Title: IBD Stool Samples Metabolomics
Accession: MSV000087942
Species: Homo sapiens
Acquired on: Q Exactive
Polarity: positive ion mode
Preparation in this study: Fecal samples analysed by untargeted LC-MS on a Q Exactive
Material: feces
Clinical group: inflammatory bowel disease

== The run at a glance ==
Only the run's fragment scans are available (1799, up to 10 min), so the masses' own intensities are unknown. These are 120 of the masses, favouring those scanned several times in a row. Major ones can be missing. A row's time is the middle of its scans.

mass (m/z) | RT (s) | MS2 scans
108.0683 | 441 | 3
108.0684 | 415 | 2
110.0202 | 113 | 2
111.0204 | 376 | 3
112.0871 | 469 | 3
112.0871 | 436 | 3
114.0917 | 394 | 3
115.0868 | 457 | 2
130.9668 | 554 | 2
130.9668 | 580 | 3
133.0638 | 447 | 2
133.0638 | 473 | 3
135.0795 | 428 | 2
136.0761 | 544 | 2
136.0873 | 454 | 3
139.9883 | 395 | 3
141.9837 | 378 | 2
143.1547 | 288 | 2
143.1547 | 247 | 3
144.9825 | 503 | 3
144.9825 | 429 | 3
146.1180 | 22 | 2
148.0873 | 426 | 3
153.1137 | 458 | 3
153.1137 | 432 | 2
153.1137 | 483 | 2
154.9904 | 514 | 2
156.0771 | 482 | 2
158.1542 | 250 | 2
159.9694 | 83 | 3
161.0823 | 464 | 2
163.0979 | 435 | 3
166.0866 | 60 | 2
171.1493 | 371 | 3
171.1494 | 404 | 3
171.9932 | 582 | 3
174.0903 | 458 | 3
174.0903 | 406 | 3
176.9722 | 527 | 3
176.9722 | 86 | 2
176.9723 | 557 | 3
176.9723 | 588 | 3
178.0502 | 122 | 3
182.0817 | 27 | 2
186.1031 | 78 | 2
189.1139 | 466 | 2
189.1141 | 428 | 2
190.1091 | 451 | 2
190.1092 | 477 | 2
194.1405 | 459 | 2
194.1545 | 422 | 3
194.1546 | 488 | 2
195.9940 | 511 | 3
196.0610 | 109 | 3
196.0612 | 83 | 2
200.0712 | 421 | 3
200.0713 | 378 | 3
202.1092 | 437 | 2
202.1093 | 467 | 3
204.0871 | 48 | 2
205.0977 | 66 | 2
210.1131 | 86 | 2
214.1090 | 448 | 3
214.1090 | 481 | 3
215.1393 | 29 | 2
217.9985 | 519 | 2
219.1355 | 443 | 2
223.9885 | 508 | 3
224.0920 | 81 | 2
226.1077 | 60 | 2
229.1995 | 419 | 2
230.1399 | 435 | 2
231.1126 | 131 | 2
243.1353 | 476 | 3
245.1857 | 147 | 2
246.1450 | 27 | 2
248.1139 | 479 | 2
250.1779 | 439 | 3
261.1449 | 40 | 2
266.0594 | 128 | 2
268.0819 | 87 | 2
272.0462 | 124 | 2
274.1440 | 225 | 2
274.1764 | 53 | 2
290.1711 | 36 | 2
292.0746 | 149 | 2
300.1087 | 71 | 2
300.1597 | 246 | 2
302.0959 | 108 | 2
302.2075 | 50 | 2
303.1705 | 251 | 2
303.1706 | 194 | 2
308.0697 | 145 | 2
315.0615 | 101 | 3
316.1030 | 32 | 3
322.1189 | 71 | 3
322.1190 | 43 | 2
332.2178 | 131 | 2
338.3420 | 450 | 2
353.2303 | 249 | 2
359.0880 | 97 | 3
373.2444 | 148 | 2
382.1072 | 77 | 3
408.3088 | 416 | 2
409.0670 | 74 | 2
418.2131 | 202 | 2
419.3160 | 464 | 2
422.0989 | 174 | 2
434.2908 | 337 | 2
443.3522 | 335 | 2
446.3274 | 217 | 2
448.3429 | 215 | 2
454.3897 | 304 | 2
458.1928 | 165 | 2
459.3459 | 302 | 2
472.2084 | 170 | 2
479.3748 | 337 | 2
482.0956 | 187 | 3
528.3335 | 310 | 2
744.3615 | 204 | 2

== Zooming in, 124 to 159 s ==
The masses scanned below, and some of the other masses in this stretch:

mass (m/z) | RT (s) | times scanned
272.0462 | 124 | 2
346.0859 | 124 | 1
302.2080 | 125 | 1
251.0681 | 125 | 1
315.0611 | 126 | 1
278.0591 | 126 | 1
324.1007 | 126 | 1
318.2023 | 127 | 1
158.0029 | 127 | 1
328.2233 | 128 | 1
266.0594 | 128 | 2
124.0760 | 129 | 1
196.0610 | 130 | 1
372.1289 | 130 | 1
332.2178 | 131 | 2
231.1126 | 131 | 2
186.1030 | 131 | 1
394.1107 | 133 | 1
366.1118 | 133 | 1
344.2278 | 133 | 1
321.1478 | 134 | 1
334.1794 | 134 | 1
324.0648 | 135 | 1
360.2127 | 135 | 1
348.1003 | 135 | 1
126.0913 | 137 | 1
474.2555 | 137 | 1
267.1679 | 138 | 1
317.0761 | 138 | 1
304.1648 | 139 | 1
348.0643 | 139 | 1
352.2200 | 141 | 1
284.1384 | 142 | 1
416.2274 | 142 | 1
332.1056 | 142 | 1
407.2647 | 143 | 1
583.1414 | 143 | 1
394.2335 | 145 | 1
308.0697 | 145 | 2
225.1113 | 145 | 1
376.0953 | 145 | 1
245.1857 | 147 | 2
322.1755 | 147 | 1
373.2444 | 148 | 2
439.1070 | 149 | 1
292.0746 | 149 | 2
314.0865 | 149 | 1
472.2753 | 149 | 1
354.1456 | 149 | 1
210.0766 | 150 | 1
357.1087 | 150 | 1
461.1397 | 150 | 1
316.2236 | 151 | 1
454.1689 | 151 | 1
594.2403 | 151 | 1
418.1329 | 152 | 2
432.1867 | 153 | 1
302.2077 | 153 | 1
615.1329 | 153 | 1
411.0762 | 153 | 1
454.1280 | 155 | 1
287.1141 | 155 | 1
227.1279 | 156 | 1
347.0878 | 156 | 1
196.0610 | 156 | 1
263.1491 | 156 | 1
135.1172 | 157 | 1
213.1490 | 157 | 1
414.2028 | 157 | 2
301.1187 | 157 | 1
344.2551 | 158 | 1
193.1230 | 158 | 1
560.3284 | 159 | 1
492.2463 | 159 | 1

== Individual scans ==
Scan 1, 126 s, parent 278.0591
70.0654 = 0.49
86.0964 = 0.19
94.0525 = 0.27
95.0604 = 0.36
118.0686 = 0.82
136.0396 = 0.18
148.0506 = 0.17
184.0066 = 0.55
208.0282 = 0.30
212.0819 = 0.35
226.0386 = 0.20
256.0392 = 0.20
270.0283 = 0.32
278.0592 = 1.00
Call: C12H12N3O3S+; most likely C12H11N3O3S as [M+H]+. No structure assigned. A better scan would help confirm this.
Ranked candidates for C12H11N3O3S [M+H]+:
- N-[4-(pyridin-2-ylsulfamoyl)phenyl]formamide, O=CNc1ccc(S(=O)(=O)Nc2ccccn2)cc1 (in silico) (15%)
- other (85%)
Peak assignments:
- 70.0654: C4H8N+
- 94.0525: C5H6N2+•
- 95.0604: C5H7N2+ (loss of C7H5NO3S)
- 136.0396: C7H6NO2+ (loss of C5H6N2OS)
- 148.0506: C7H6N3O+ (loss of C5H6O2S)
- 184.0066: C7H6NO3S+ (loss of C5H6N2)
- 212.0819: C12H10N3O+ (loss of H2O2S)
- 278.0592: C12H12N3O3S+ precursor

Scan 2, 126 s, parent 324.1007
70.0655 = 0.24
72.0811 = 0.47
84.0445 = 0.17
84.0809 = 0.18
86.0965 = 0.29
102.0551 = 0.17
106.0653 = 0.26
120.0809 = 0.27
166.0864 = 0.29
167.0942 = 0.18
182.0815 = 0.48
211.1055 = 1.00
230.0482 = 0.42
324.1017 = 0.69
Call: Small ions: 120.0809 C8H10N+, 106.0653 C7H8N+, 102.0551 C4H8NO2+, 86.0965 C5H12N+, 84.0809 C5H10N+, 84.0445 C4H6NO+, 72.0811 C4H10N+, 70.0655 C4H8N+.

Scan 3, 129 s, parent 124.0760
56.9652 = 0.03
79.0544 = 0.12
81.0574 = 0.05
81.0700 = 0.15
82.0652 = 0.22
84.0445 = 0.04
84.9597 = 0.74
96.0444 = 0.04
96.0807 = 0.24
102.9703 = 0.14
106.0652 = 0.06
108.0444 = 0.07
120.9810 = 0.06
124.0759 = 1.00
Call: Composition C7H10NO+; not identified further.

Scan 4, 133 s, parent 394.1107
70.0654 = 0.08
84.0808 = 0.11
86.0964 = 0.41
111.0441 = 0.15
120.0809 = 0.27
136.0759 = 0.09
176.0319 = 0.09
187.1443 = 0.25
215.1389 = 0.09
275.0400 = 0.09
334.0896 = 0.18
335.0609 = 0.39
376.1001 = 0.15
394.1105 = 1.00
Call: Mass differences fit H2O to 376.1001, C2H4O2 to 334.0896. Small ions: 136.0759 C8H10NO+, 120.0809 C8H10N+, 111.0441 C6H7O2+, 86.0964 C5H12N+, 84.0808 C5H10N+, 70.0654 C4H8N+. Ranked ion formulas (unconfirmed): C14H24N3O6S2+ 0.21.

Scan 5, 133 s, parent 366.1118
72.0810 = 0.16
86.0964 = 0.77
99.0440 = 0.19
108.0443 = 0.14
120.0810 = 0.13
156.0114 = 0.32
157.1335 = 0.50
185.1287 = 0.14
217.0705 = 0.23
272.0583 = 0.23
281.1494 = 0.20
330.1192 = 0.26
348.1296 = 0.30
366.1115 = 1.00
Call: C16H20N3O5S+; most likely C16H19N3O5S as [M+H]+. No structure assigned. A better scan would help confirm this.
Ranked candidates for C16H19N3O5S [M+H]+:
- amoxicillin diketopiperazine, CC1(C)SC(C2NC(=O)C(c3ccc(O)cc3)NC2=O)NC1C(=O)O (13%)
- other (87%)
Peak assignments:
- 72.0810: C4H10N+
- 86.0964: C5H12N+
- 99.0440: C5H7O2+
- 108.0443: C6H6NO+
- 120.0810: C8H10N+
- 156.0114: C6H6NO2S+
- 217.0705: C7H11N3O5+•
- 272.0583: C11H14NO5S+ (loss of C5H6N2)
- 366.1115: C16H20N3O5S+ precursor

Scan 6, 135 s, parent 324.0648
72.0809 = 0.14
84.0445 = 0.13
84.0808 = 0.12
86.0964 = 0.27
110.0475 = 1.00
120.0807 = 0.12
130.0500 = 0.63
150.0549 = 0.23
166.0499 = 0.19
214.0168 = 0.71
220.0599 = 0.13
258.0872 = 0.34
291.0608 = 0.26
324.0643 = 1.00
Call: Small ions: 150.0549 C8H8NO2+, 130.0500 C5H8NO3+, 120.0807 C8H10N+, 86.0964 C5H12N+, 84.0808 C5H10N+, 84.0445 C4H6NO+, 72.0809 C4H10N+. Ranked ion formulas (unconfirmed): C13H14N3O5S+ 0.26.

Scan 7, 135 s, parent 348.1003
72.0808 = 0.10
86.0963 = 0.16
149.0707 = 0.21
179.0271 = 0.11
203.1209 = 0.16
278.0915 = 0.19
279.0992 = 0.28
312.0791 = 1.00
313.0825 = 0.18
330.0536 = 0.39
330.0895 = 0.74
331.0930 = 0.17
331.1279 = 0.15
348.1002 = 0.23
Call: Mass differences fit H2O to 330.0895, 2 H2O to 312.0791. Small ions: 86.0963 C5H12N+, 72.0808 C4H10N+.

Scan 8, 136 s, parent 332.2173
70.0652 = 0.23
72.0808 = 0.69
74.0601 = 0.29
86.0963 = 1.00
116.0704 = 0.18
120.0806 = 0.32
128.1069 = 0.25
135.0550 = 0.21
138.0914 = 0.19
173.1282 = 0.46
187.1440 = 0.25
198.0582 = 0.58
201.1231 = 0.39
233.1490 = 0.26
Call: C15H30N3O5+; most likely C15H29N3O5 as [M+H]+. No structure assigned.
Ranked candidates for C15H29N3O5 [M+H]+:
- Leu-Thr-Val, CC(C)CC(N)C(=O)NC(C(=O)NC(C(=O)O)C(C)C)C(C)O (7%)
- Val-Thr-Leu, CC(C)CC(NC(=O)C(NC(=O)C(N)C(C)C)C(C)O)C(=O)O (7%)
- other (86%)
Peak assignments:
- 70.0652: C4H8N+
- 72.0808: C4H10N+
- 74.0601: C3H8NO+
- 86.0963: C5H12N+
- 116.0704: C5H10NO2+
- 120.0806: C8H10N+
- 128.1069: C7H14NO+
- 135.0550: C7H7N2O+
- 138.0914: C8H12NO+ (loss of C7H18N2O4)
- 173.1282: C8H17N2O2+ (loss of C7H13NO3)
- 187.1440: C9H19N2O2+ (loss of C6H11NO3)
- 201.1231: C9H17N2O3+ (loss of C6H13NO2)

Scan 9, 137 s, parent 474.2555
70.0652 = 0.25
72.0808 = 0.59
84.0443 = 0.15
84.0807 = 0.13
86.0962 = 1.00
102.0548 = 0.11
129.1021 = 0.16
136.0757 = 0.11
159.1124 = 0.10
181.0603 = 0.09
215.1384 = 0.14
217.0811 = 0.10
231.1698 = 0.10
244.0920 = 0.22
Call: C20H36N5O8+; most likely C20H35N5O8 as [M+H]+. No structure assigned. A better scan would help confirm this.
Peak assignments:
- 70.0652: C4H8N+
- 72.0808: C4H10N+
- 84.0443: C4H6NO+
- 84.0807: C5H10N+
- 86.0962: C5H12N+
- 102.0548: C4H8NO2+
- 129.1021: C6H13N2O+
- 136.0757: C8H10NO+
- 159.1124: C7H15N2O2+
- 181.0603: C8H9N2O3+

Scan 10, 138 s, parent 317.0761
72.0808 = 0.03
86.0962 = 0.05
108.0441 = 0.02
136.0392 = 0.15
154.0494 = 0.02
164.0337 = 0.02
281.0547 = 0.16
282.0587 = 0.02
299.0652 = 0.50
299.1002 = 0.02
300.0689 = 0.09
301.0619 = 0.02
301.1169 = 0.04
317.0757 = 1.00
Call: Mass differences fit H2O to 299.0652, 2 H2O to 281.0547. Small ions: 136.0392 C7H6NO2+, 86.0962 C5H12N+, 72.0808 C4H10N+. Ranked ion formulas (unconfirmed): C16H14FN2O2S+ 0.23.

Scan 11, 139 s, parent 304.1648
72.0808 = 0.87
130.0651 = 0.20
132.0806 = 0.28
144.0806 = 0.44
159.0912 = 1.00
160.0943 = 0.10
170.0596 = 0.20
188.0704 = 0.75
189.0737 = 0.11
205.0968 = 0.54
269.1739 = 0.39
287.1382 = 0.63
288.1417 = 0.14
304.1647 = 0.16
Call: Likely Val-trp, CC(C)C(N)C(=O)NC(Cc1c[nH]c2ccccc12)C(=O)O or a close isomer (C16H21N3O3, [M+H]+). Likely class: Carboxylic acids and derivatives.
Peak assignments:
- 72.0808: C4H10N+
- 130.0651: C9H8N+ (loss of C7H14N2O3)
- 132.0806: C9H10N+ (loss of C7H12N2O3)
- 144.0806: C10H10N+ (loss of C6H12N2O3)
- 159.0912: C10H11N2+ (loss of C6H11NO3)
- 170.0596: C11H8NO+ (loss of C5H14N2O2)
- 188.0704: C11H10NO2+ (loss of C5H12N2O)
- 205.0968: C11H13N2O2+ (loss of C5H9NO)
- 304.1647: C16H22N3O3+ precursor

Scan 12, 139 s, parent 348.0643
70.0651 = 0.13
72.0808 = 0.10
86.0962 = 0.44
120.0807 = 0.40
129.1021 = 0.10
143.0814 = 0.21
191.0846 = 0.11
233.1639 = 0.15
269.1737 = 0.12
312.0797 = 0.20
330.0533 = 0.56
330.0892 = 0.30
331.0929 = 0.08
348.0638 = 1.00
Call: Mass differences fit H2O to 330.0533. Small ions: 143.0814 C6H11N2O2+, 129.1021 C6H13N2O+, 120.0807 C8H10N+, 86.0962 C5H12N+, 72.0808 C4H10N+, 70.0651 C4H8N+.

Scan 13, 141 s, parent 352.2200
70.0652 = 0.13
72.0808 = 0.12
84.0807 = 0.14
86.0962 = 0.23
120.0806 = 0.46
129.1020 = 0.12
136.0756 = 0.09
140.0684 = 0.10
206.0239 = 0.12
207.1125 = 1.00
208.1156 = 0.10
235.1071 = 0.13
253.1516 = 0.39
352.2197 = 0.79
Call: C16H31N3NaO4+; most likely C16H31N3O4 as [M+Na]+. No structure assigned.

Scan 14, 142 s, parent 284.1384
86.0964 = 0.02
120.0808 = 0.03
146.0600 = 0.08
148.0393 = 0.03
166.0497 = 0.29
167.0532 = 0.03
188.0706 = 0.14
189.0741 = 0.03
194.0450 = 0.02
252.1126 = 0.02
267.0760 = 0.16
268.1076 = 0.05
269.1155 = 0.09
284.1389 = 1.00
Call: Small ions: 120.0808 C8H10N+, 86.0964 C5H12N+.

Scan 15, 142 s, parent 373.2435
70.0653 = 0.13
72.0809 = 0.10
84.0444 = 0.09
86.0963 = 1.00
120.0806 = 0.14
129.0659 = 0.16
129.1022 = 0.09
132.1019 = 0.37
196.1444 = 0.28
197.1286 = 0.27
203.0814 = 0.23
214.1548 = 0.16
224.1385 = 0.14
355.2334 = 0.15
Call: C17H33N4O5+; most likely C17H32N4O5 as [M+H]+. No structure assigned.
Ranked candidates for C17H32N4O5 [M+H]+:
- Gln-Ile-Leu, CCC(C)C(NC(=O)C(N)CCC(N)=O)C(=O)NC(CC(C)C)C(=O)O (8%)
- Gln-Leu-Ile, CCC(C)C(NC(=O)C(CC(C)C)NC(=O)C(N)CCC(N)=O)C(=O)O (5%)
- Gln-Leu-Leu, CC(C)CC(NC(=O)C(CC(C)C)NC(=O)C(N)CCC(N)=O)C(=O)O (5%)
- other (82%)
Peak assignments:
- 70.0653: C4H8N+
- 72.0809: C4H10N+
- 84.0444: C4H6NO+
- 86.0963: C5H12N+
- 120.0806: C8H10N+
- 129.0659: C5H9N2O2+
- 129.1022: C6H13N2O+
- 132.1019: C6H14NO2+
- 196.1444: C10H18N3O+ (loss of C7H15NO4)
- 197.1286: C10H17N2O2+ (loss of C7H16N2O3)
- 203.0814: C11H11N2O2+
- 214.1548: C10H20N3O2+ (loss of C7H13NO3)

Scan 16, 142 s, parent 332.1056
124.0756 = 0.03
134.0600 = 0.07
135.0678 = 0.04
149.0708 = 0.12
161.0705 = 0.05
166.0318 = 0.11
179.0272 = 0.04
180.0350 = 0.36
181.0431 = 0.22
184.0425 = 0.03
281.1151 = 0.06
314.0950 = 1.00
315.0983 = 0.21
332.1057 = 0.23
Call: C16H18N3O3S+; most likely C16H17N3O3S as [M+H]+. No structure assigned.

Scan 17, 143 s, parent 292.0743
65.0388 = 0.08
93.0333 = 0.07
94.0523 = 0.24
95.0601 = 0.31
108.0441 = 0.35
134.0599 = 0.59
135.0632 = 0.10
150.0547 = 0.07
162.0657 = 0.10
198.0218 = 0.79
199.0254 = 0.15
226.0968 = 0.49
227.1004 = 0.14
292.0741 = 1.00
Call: [M+H]+ of C13H13N3O3S, probably CC(=O)Nc1ccc(S(=O)(=O)Nc2ccccn2)cc1. Likely class: Benzene and substituted derivatives.
Ranked candidates for C13H13N3O3S [M+H]+:
- CC(=O)Nc1ccc(S(=O)(=O)Nc2ccccn2)cc1 (82%)
- other (18%)
Peak assignments:
- 65.0388: C5H5+
- 93.0333: C6H5O+ (loss of C7H9N3O2S)
- 94.0523: C5H6N2+•
- 95.0601: C5H7N2+ (piece *Nc1ccccn1)
- 108.0441: C6H6NO+ (loss of C7H8N2O2S)
- 134.0599: C8H8NO+ (piece *c1ccc(NC(C)=O)cc1)
- 150.0547: C8H8NO2+ (loss of C5H6N2OS)
- 162.0657: C8H8N3O+ (loss of C5H6O2S)
- 198.0218: C8H8NO3S+ (piece *S(=O)(=O)c1ccc(NC(C)=O)cc1)
- 292.0741: C13H14N3O3S+ precursor

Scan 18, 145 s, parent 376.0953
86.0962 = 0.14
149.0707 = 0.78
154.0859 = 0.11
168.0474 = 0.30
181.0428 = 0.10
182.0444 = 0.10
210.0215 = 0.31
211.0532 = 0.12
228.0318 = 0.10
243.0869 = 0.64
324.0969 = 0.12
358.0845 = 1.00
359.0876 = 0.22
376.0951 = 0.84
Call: Best ion formula, uncertain: C17H18N3O5S+.

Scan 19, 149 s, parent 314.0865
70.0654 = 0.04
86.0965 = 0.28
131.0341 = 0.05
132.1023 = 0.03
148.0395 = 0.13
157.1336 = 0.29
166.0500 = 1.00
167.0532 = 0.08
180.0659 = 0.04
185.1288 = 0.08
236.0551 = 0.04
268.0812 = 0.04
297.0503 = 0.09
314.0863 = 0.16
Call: Tentatively CC(O)(CC(Nc1cc(C(=O)O)ccc1O)C(=O)O)C(=O)O or a related isomer (C13H15NO8, [M+H]+). Likely class: Carboxylic acids and derivatives.
Ranked candidates for C13H15NO8 [M+H]+:
- CC(O)(CC(Nc1cc(C(=O)O)ccc1O)C(=O)O)C(=O)O (36%)
- other (64%)
Peak assignments:
- 70.0654: C4H8N+
- 86.0965: C5H12N+
- 131.0341: C5H7O4+ (loss of C8H9NO4)
- 148.0395: C8H6NO2+ (loss of C5H10O6)
- 166.0500: C8H8NO3+ (loss of C5H8O5)
- 180.0659: C9H10NO3+ (loss of C4H6O5)
- 314.0863: C13H16NO8+ precursor

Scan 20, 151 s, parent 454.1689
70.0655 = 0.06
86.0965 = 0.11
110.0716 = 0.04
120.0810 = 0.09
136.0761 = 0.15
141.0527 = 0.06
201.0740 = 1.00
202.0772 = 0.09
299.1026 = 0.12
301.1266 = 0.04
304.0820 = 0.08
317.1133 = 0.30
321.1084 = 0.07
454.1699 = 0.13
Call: Small ions: 136.0761 C8H10NO+, 120.0810 C8H10N+, 86.0965 C5H12N+, 70.0655 C4H8N+.

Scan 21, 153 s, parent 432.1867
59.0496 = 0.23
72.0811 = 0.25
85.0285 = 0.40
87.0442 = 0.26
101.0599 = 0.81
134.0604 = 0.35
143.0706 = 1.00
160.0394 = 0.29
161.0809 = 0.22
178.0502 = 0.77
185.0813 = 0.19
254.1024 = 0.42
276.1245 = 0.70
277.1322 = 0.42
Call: Best ion formula, uncertain: C19H30NO10+.
Peak assignments:
- 59.0496: C3H7O+
- 72.0811: C4H10N+
- 85.0285: C4H5O2+
- 87.0442: C4H7O2+
- 101.0599: C5H9O2+
- 134.0604: C8H8NO+
- 143.0706: C7H11O3+
- 160.0394: C9H6NO2+
- 161.0809: C7H13O4+
- 178.0502: C9H8NO3+
- 185.0813: C9H13O4+
- 254.1024: C12H16NO5+ (loss of C7H14O5)
- 277.1322: C15H19NO4+•

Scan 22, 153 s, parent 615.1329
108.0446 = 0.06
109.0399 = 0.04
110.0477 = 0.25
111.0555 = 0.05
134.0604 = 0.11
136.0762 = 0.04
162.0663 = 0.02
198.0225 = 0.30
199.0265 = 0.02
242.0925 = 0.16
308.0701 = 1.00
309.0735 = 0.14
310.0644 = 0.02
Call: Composition C26H27N6O8S2+; not identified further. This ion alone may not settle the call.

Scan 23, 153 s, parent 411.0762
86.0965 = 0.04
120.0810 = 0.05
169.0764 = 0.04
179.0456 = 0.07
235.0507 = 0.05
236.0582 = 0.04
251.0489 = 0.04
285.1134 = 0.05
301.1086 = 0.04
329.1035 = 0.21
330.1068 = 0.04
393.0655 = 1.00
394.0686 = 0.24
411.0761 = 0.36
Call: C19H15N4O5S+; most likely C19H14N4O5S as [M+H]+. No structure assigned.
Peak assignments:
- 179.0456: C8H7N2O3+
- 251.0489: C11H11N2O3S+ (loss of C8H4N2O2)
- 285.1134: C18H13N4+ (loss of CH2O5S)
- 301.1086: C18H13N4O+ (loss of CH2O4S)
- 329.1035: C19H13N4O2+ (loss of H2O3S)
- 393.0655: C19H13N4O4S+ (loss of H2O)
- 411.0761: C19H15N4O5S+ precursor

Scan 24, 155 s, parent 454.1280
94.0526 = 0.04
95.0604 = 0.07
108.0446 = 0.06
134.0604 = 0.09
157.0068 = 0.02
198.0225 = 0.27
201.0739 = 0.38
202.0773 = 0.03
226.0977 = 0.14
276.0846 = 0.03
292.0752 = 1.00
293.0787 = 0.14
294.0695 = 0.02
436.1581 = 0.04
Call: Mass differences fit C6H10O5 to 292.0752. Ranked ion formulas (unconfirmed): C19H24N3O8S+ 0.70. Top candidate: [M+H]+ of C19H23N3O8S. If C19H24N3O8S+: fragments: 292.0752 C13H14N3O3S+, 226.0977 C13H12N3O+, 201.0739 C13H13S+, 198.0225 C8H8NO3S+, 134.0604 C8H8NO+, 108.0446 C6H6NO+, 95.0604 C5H7N2+.

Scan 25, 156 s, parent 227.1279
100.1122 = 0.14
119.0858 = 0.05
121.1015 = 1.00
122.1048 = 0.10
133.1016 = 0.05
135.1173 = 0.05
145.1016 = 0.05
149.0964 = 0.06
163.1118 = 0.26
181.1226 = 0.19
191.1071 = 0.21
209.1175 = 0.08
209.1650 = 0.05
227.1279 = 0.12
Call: Composition C12H19O4+; not identified further.
Peak assignments:
- 119.0858: C9H11+ (loss of C3H8O4)
- 121.1015: C9H13+ (loss of C3H6O4)
- 133.1016: C10H13+ (loss of C2H6O4)
- 135.1173: C10H15+ (loss of C2H4O4)
- 145.1016: C11H13+
- 149.0964: C10H13O+ (loss of C2H6O3)
- 163.1118: C11H15O+ (loss of CH2O2 + H2O)
- 181.1226: C11H17O2+ (loss of CH2O2)
- 191.1071: C12H15O2+ (loss of 2 H2O)
- 209.1175: C12H17O3+ (loss of H2O)
- 227.1279: C12H19O4+ precursor

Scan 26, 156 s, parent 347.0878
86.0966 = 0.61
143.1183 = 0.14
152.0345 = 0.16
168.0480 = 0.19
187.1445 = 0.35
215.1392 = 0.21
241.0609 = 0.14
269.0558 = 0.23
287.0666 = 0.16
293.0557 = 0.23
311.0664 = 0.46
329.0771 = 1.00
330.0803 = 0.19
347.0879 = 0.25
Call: C16H15N2O7+; most likely C16H14N2O7 as [M+H]+. No structure assigned.
Peak assignments:
- 152.0345: C7H6NO3+ (loss of C9H9NO4)
- 241.0609: C13H9N2O3+ (loss of C3H6O4)
- 269.0558: C14H9N2O4+ (loss of C2H6O3)
- 287.0666: C14H11N2O5+ (loss of C2H4O2)
- 293.0557: C16H9N2O4+ (loss of 3 H2O)
- 311.0664: C16H11N2O5+ (loss of 2 H2O)
- 329.0771: C16H13N2O6+ (loss of H2O)
- 347.0879: C16H15N2O7+ precursor

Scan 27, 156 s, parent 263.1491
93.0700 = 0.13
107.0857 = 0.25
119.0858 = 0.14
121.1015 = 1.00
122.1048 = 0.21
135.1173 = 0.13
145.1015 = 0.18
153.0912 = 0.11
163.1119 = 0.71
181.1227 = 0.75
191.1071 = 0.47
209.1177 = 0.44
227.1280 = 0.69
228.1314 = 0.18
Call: C12H23O6+; most likely C12H22O6 as [M+H]+. No structure assigned.
Peak assignments:
- 93.0700: C7H9+
- 107.0857: C8H11+
- 119.0858: C9H11+
- 121.1015: C9H13+
- 135.1173: C10H15+
- 145.1015: C11H13+
- 153.0912: C9H13O2+
- 163.1119: C11H15O+
- 181.1227: C11H17O2+
- 191.1071: C12H15O2+
- 209.1177: C12H17O3+ (loss of 3 H2O)
- 227.1280: C12H19O4+ (loss of 2 H2O)

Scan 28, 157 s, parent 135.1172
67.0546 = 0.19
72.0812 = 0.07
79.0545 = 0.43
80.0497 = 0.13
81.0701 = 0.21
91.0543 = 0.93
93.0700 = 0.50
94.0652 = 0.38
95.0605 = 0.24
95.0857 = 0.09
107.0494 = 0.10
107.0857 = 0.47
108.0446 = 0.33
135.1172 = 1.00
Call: Composition C10H15+; not identified further. May be an in-source fragment.
Peak assignments:
- 67.0546: C5H7+ (loss of C5H8)
- 79.0545: C6H7+ (loss of C4H8)
- 81.0701: C6H9+ (loss of C4H6)
- 91.0543: C7H7+ (loss of C3H8)
- 93.0700: C7H9+ (loss of C3H6)
- 95.0857: C7H11+ (loss of C3H4)
- 107.0857: C8H11+ (loss of C2H4)
- 135.1172: C10H15+ precursor

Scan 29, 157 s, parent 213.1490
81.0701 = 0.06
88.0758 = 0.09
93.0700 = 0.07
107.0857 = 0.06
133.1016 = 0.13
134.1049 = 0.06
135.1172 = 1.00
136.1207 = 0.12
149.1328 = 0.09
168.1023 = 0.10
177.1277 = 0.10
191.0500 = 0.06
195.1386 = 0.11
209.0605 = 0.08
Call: Composition C12H21O3+; not identified further.
Peak assignments:
- 81.0701: C6H9+ (loss of C6H12O3)
- 93.0700: C7H9+ (loss of C5H12O3)
- 107.0857: C8H11+ (loss of C4H10O3)
- 133.1016: C10H13+
- 135.1172: C10H15+ (loss of C2H6O3)
- 149.1328: C11H17+ (loss of CH2O2 + H2O)
- 177.1277: C12H17O+ (loss of 2 H2O)
- 195.1386: C12H19O2+ (loss of H2O)

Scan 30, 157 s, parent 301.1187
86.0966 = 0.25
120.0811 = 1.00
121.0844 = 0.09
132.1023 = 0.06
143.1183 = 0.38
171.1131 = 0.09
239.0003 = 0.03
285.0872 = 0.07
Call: Best ion formula, uncertain: C16H17N2O4+.
Ranked candidates for C16H16N2O4 [M+H]+:
- NC(Cc1ccccc1)C(=O)Nc1ccc(O)c(C(=O)O)c1 (in silico) (14%)
- other (86%)
Peak assignments:
- 120.0811: C8H10N+ (loss of C8H7NO4)
- 285.0872: C15H13N2O4+ (loss of CH4)

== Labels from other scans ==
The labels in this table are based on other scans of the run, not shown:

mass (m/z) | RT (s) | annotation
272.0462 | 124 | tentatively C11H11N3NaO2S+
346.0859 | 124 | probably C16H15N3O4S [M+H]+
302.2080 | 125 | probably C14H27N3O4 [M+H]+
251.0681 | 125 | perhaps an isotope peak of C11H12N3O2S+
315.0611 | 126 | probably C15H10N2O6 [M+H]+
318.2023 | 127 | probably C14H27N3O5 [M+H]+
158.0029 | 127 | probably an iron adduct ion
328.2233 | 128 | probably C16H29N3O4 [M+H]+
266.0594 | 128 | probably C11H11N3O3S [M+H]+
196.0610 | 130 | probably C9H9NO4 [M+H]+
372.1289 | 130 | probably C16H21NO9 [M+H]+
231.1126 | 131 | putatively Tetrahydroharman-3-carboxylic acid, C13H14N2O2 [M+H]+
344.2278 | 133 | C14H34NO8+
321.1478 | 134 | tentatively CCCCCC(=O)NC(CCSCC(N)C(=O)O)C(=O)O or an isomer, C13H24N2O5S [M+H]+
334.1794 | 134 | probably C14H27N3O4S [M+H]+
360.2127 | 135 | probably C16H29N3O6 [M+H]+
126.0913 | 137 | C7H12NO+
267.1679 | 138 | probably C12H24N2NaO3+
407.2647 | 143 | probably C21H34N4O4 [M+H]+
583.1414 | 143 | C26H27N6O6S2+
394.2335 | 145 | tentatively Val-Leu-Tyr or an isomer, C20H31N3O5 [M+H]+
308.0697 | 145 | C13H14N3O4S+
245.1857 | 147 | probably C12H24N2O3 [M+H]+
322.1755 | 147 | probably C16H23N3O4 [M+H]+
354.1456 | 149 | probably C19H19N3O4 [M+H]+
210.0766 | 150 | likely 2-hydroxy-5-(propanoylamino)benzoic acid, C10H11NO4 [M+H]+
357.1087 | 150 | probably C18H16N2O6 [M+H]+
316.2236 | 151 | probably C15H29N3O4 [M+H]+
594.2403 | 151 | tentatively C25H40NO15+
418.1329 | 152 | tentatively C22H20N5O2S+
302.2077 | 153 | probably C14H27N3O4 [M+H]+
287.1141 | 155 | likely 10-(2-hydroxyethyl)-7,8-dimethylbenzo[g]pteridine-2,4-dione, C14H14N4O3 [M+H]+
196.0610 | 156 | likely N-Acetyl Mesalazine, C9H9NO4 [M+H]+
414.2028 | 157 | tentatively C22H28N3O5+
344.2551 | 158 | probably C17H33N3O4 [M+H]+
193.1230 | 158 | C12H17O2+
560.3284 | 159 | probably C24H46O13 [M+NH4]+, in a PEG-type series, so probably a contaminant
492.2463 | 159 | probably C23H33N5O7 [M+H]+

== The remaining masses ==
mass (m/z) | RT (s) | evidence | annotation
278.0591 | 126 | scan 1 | probably C12H11N3O3S [M+H]+
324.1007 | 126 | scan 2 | no label
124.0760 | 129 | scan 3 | probably C7H10NO+
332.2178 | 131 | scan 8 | probably C15H29N3O5 [M+H]+
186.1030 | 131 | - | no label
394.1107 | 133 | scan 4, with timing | probably [M+Na]+ of the molecule that gives 372.1289 (C16H21NO9)
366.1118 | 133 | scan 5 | probably C16H19N3O5S [M+H]+
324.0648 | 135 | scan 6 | no label
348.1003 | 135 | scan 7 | no label
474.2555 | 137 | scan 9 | probably C20H35N5O8 [M+H]+
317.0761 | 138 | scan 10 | no label
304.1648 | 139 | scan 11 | likely Val-trp or an isomer, C16H21N3O3 [M+H]+
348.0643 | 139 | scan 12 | no label
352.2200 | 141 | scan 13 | probably C16H31N3O4 [M+Na]+
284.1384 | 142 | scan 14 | no label
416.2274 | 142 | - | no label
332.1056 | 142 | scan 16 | probably C16H17N3O3S [M+H]+
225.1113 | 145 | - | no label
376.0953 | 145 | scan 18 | tentatively C17H18N3O5S+
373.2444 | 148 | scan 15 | probably C17H32N4O5 [M+H]+
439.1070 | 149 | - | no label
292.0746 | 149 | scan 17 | likely CC(=O)Nc1ccc(S(=O)(=O)Nc2ccccn2)cc1, C13H13N3O3S [M+H]+
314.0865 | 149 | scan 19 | tentatively CC(O)(CC(Nc1cc(C(=O)O)ccc1O)C(=O)O)C(=O)O or an isomer, C13H15NO8 [M+H]+
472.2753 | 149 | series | likely a PEG-type polymer or detergent, in a series 44.026 Da apart in neutral mass
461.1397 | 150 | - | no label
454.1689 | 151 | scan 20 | no label
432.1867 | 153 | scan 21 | tentatively C19H30NO10+
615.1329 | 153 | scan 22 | probably C26H27N6O8S2+
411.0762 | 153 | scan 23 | probably C19H14N4O5S [M+H]+
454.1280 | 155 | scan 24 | no label
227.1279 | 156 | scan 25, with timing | probably [M+H-2H2O]+ of the molecule that gives 263.1491 (C12H22O6)
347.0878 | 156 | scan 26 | probably C16H14N2O7 [M+H]+
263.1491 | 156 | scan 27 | probably C12H22O6 [M+H]+
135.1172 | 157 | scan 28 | C10H15+
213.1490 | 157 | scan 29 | C12H21O3+
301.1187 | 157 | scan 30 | tentatively C16H17N2O4+

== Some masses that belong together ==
- At 130 s, 2 masses probably come from one molecule, C16H21NO9: 372.1289 [M+H]+ and 394.1107 [M+Na]+.
- At 156 s, 2 masses probably come from one molecule, C12H22O6: 263.1491 [M+H]+ and 227.1279 [M+H-2H2O]+.